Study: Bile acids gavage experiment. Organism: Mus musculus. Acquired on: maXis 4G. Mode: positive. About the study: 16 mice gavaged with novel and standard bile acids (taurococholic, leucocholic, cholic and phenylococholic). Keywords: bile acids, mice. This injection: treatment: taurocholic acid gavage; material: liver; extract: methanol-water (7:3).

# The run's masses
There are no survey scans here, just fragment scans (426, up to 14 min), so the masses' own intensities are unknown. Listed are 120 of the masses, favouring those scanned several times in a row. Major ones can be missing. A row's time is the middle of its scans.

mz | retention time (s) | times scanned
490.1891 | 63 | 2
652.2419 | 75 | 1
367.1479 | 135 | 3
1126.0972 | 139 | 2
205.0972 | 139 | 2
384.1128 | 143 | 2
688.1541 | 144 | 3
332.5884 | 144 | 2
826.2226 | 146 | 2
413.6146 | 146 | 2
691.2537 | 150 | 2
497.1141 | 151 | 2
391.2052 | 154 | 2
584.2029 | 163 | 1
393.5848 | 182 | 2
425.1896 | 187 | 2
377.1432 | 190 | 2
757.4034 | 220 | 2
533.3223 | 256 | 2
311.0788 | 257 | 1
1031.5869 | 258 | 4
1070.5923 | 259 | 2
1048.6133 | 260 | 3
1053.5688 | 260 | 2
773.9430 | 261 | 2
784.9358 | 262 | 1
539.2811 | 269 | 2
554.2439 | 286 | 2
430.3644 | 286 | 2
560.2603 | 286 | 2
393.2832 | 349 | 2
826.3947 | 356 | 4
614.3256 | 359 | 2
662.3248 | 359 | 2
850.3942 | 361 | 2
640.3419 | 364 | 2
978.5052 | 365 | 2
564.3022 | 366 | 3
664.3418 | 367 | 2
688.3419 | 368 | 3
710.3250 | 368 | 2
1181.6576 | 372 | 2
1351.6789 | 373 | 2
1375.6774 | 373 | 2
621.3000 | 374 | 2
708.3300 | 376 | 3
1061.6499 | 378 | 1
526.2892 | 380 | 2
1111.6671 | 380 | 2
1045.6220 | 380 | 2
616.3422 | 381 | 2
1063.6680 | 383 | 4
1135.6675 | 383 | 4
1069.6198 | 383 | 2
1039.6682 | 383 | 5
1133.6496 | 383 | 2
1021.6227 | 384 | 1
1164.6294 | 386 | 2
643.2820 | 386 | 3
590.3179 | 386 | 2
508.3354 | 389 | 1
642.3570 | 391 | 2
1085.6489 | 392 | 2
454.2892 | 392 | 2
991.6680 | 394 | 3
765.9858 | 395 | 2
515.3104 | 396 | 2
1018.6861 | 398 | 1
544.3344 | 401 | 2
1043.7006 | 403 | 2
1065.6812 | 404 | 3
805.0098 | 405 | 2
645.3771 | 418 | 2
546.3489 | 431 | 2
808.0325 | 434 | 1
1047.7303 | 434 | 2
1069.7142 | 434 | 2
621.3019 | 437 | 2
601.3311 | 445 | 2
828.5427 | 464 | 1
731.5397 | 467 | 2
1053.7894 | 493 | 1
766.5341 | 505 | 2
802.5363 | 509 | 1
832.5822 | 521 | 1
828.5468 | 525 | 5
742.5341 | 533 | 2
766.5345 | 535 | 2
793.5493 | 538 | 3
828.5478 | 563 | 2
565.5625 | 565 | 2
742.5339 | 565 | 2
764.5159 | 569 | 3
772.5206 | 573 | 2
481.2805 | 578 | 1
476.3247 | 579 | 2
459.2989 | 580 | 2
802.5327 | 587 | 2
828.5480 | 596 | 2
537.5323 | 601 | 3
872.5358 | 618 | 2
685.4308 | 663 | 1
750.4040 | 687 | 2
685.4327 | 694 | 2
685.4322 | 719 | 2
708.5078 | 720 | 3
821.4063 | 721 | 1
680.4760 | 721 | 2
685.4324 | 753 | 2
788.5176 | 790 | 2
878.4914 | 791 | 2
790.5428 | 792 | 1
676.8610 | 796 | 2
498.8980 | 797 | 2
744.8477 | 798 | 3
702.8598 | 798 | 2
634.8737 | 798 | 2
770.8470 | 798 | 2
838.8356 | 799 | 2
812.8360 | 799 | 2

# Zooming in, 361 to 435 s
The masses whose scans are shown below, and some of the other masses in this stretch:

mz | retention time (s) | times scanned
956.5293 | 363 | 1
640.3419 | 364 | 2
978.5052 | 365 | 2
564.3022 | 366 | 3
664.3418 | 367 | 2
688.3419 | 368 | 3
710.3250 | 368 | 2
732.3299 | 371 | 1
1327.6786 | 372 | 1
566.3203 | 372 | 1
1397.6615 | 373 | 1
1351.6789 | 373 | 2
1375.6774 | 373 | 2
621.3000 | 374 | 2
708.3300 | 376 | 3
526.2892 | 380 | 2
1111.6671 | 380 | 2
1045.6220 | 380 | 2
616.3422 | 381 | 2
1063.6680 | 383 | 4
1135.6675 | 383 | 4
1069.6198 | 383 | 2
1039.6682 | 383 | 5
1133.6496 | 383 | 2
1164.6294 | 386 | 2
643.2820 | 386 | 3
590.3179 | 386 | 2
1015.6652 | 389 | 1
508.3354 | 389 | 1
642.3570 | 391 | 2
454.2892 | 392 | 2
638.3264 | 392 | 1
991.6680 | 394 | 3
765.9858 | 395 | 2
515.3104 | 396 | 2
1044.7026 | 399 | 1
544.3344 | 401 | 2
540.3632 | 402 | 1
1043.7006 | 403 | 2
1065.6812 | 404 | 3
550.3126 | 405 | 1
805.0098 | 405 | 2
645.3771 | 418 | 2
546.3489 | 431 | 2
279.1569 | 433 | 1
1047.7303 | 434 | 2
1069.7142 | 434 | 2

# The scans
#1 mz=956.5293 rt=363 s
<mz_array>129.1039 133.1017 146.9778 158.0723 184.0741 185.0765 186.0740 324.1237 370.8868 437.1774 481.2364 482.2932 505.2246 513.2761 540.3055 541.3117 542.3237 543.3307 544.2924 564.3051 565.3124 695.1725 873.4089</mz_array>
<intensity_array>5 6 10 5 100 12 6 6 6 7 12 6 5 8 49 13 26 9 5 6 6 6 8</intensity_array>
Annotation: Best ion formula, uncertain: C44H89KNO14P2+. Another ion of the same compound would help confirm this.
Annotated peaks: 133.1017 C10H13+

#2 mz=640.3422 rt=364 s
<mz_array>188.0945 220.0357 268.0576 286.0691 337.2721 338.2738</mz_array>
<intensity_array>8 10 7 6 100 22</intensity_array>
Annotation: The ion is C29H55NO12P+. Class: Glycerophospholipids.
Annotated peaks: 220.0357 C7H11NO5P+; 268.0576 C8H15NO7P+; 286.0691 C8H17NO8P+; 337.2721 C21H37O3+

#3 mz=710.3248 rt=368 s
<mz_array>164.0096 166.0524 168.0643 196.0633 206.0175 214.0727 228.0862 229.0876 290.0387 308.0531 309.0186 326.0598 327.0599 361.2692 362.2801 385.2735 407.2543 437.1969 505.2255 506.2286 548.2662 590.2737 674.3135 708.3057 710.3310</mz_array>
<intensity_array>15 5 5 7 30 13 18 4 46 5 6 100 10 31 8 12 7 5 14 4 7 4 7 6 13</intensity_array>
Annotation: Best ion formula, uncertain: C33H54NNaO12P+. Another ion of the same compound would help confirm this.
Annotated peaks: 164.0096 C2H8NNaO4P+; 168.0643 C6H11NNaO3+; 361.2692 C21H38NaO3+; 710.3310 C33H54NNaO12P+ (precursor)

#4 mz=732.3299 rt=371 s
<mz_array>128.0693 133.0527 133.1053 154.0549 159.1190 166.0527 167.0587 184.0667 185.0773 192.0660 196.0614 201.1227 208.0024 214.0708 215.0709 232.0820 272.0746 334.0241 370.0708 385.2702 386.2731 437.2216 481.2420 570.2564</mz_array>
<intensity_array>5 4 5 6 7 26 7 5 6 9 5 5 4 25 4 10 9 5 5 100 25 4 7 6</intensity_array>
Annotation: Best ion formula, uncertain: C32H56NNaO14P+. Another ion of the same compound would help confirm this.
Annotated peaks: 128.0693 C4H11NNaO2+; 185.0773 C7H14NaO4+; 192.0660 C10H10NO3+; 196.0614 C9H10NO4+; 214.0708 C9H12NO5+; 215.0709 C13H11O3+; 232.0820 C9H14NO6+; 272.0746 C9H15NNaO7+

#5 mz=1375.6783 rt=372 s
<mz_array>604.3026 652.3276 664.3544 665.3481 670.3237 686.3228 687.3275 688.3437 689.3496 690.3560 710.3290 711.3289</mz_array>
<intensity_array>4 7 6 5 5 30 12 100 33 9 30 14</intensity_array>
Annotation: Best ion formula, uncertain: C66H109N2O24P2+. Another ion of the same compound would help confirm this. Much of the strong signal is not assigned to this ion.

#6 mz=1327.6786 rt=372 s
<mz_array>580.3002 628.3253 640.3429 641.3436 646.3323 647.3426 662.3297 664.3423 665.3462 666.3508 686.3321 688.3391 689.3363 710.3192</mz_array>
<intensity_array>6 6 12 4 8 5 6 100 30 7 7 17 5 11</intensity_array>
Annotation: Best ion formula, uncertain: C62H109N2O24P2+. Another ion of the same compound would help confirm this. Much of the strong signal is not assigned to this ion.

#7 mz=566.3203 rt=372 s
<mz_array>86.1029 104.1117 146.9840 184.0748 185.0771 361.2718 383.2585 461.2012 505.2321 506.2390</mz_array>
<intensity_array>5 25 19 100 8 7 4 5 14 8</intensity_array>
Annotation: Best ion formula, uncertain: C28H50NNaO7P+. Another ion of the same compound would help confirm this.
Annotated peaks: 146.9840 C4H4O4P+

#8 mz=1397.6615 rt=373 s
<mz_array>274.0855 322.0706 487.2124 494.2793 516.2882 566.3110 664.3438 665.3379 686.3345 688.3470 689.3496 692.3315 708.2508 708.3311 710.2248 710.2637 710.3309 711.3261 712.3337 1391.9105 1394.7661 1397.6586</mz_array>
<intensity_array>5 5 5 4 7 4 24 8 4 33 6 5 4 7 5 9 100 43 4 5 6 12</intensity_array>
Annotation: Best ion formula, uncertain: C66H108N2NaO24P2+. Another ion of the same compound would help confirm this. Much of the strong signal is not assigned to this ion.

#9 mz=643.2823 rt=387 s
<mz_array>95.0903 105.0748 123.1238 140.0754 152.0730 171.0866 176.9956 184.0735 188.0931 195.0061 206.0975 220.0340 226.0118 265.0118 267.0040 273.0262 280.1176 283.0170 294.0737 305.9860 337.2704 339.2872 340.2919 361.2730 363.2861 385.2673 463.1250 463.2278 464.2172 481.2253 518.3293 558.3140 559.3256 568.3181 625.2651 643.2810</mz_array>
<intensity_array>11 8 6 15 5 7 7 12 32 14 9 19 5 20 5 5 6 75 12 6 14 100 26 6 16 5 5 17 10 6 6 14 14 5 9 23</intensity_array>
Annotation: Tentatively the lipid LPI 20:4 (C29H49O12P, [M+Na]+).
Annotated peaks: 273.0262 C10H9O9+; 337.2704 C19H38NaO3+; 363.2861 C21H40NaO3+; 643.2810 C29H49NaO12P+ (precursor)

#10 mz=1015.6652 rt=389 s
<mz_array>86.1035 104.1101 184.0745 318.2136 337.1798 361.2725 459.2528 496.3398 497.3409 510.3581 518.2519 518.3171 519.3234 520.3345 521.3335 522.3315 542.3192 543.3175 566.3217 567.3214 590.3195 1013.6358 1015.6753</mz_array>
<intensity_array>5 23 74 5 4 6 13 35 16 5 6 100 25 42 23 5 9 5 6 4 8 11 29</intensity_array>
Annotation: Tentatively the lipid LPC 17:1 (C25H50NO7P, [2M+H]+). Another ion of the same compound would help confirm this.
Annotated peaks: 184.0745 C5H15NO4P+; 1015.6753 C50H101N2O14P2+ (precursor)

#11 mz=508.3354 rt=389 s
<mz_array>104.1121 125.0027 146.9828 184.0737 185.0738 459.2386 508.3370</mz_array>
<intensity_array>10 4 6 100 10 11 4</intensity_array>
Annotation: Appears at about the same time as scan 10, and the two masses fit one molecule, C25H50NO7P, as [2M+H]+ there and [M+H]+ here. Probably LPC 17:1, C25H50NO7P, as [M+H]+.
Annotated peaks: 184.0737 C5H15NO4P+; 508.3370 C25H51NO7P+ (precursor)

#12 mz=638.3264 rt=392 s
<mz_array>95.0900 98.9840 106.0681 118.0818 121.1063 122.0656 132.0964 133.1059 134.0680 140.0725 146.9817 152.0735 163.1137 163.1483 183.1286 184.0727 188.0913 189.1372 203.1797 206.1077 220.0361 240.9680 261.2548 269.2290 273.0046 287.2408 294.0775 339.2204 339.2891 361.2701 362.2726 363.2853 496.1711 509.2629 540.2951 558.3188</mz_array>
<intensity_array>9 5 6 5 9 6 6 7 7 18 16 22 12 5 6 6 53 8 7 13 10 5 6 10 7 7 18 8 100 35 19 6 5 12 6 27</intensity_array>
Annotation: Best ion formula, uncertain: C29H53NO12P+.
Annotated peaks: 98.9840 H4O4P+; 163.1483 C12H19+; 184.0727 C5H15NO4P+; 188.0913 C8H14NO4+; 203.1797 C15H23+; 220.0361 C7H11NO5P+; 294.0775 C17H12NO4+; 339.2891 C21H39O3+; 540.2951 C24H47NO10P+; 558.3188 C28H49NO8P+

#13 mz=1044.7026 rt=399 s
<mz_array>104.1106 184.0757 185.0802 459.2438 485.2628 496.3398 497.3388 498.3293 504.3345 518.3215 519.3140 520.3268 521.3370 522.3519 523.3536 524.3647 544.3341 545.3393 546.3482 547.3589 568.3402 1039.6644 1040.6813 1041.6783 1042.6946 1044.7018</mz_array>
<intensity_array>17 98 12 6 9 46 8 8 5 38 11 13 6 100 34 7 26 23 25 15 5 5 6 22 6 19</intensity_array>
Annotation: Best ion formula, uncertain: C52H105N2O14P2+. What was isolated is the M+1 isotope of that ion.

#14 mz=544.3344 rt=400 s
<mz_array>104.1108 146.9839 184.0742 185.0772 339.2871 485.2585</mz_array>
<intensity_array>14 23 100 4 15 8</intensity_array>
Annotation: The ion is C26H52NNaO7P+. Class: Glycerophospholipids.
Annotated peaks: 146.9839 C4H4O4P+; 339.2871 C19H40NaO3+

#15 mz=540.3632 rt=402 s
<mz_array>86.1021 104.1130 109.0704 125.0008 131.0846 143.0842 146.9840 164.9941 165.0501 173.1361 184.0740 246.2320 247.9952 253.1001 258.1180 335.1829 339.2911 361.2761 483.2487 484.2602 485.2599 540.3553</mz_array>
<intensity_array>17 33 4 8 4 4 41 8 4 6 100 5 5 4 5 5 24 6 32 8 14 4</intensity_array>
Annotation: Tentatively the lipid LPC 18:0;O (C26H54NO8P, [M+H]+).
Annotated peaks: 125.0008 C2H6O4P+; 131.0846 C10H11+; 146.9840 C4H4O4P+; 164.9941 C4H6O5P+; 184.0740 C5H15NO4P+; 339.2911 C21H39O3+; 361.2761 C23H37O3+

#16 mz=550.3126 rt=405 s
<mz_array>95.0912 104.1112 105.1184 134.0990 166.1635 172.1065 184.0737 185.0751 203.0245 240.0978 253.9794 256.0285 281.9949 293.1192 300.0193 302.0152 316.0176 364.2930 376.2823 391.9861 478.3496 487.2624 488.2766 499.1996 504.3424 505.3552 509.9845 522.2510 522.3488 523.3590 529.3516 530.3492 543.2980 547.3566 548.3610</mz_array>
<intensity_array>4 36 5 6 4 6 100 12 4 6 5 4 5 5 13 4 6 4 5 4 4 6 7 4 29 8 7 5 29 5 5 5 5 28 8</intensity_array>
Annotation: Tentatively the lipid PC 18:1;O2 (C26H50NO10P, [M+H-H2O]+). Much of the strong signal is not assigned to this ion.

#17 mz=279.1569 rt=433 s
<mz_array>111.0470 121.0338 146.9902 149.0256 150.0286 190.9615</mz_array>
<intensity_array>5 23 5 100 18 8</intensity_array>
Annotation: Likely formula C16H22O4 ([M+H]+, ion C16H23O4+). Much of the strong signal is not assigned to this ion.

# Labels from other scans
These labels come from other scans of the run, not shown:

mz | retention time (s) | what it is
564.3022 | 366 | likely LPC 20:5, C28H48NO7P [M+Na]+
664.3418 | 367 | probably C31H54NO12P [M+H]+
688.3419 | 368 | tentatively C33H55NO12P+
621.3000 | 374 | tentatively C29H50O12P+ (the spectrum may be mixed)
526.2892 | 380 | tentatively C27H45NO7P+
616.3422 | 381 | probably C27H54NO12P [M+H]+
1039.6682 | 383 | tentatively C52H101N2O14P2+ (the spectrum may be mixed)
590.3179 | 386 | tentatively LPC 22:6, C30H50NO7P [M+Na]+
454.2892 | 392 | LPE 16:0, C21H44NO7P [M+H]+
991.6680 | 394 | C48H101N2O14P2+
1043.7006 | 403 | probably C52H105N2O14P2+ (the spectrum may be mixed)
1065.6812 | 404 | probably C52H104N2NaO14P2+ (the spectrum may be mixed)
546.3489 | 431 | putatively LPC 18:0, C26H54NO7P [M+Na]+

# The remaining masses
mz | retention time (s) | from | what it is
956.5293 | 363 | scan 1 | tentatively C44H89KNO14P2+
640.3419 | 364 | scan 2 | C29H55NO12P+
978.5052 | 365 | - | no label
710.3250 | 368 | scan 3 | tentatively C33H54NNaO12P+
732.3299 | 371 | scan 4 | tentatively C32H56NNaO14P+
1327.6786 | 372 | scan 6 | tentatively C62H109N2O24P2+ (the spectrum may be mixed)
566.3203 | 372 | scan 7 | tentatively C28H50NNaO7P+
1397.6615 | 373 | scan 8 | tentatively C66H108N2NaO24P2+ (the spectrum may be mixed)
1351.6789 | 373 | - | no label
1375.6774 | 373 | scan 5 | tentatively C66H109N2O24P2+ (the spectrum may be mixed)
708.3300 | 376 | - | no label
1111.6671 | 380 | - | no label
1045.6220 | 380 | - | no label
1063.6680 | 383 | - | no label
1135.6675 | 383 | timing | probably [2M+H]+ of the molecule that gives 590.3179 (tentatively LPC 22:6)
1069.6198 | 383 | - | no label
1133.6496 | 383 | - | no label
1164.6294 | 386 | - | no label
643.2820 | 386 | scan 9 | tentatively LPI 20:4, C29H49O12P [M+Na]+
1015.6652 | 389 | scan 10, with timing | probably [2M+H]+ of the molecule that gives 508.3354 (likely LPC 17:1)
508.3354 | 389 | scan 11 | likely LPC 17:1, C25H50NO7P [M+H]+
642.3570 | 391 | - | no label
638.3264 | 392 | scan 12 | tentatively C29H53NO12P+
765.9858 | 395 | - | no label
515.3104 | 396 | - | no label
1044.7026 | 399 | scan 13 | perhaps an isotope peak of C52H105N2O14P2+
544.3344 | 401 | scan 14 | C26H52NNaO7P+
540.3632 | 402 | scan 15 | tentatively LPC 18:0;O, C26H54NO8P [M+H]+
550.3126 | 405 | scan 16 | tentatively PC 18:1;O2, C26H50NO10P [M+H-H2O]+ (the spectrum may be mixed)
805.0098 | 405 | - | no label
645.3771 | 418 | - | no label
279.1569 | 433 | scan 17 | probably C16H22O4 [M+H]+ (the spectrum may be mixed)
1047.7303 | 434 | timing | probably [2M+H]+ of the molecule that gives 546.3489 (putatively LPC 18:0)
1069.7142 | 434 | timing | probably [2M+Na]+ of the molecule that gives 546.3489 (putatively LPC 18:0)

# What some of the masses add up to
- At 386 s, 2 masses probably come from one molecule, tentatively LPC 22:6 (C30H50NO7P): 590.3179 [M+Na]+ and 1135.6675 [2M+H]+.
- At 389 s, 2 masses probably come from one molecule, likely LPC 17:1 (C25H50NO7P): 508.3354 [M+H]+ and 1015.6652 [2M+H]+.
- At 431 s, 3 masses probably come from one molecule, putatively LPC 18:0 (C26H54NO7P): 546.3489 [M+Na]+, 1047.7303 [2M+H]+ and 1069.7142 [2M+Na]+.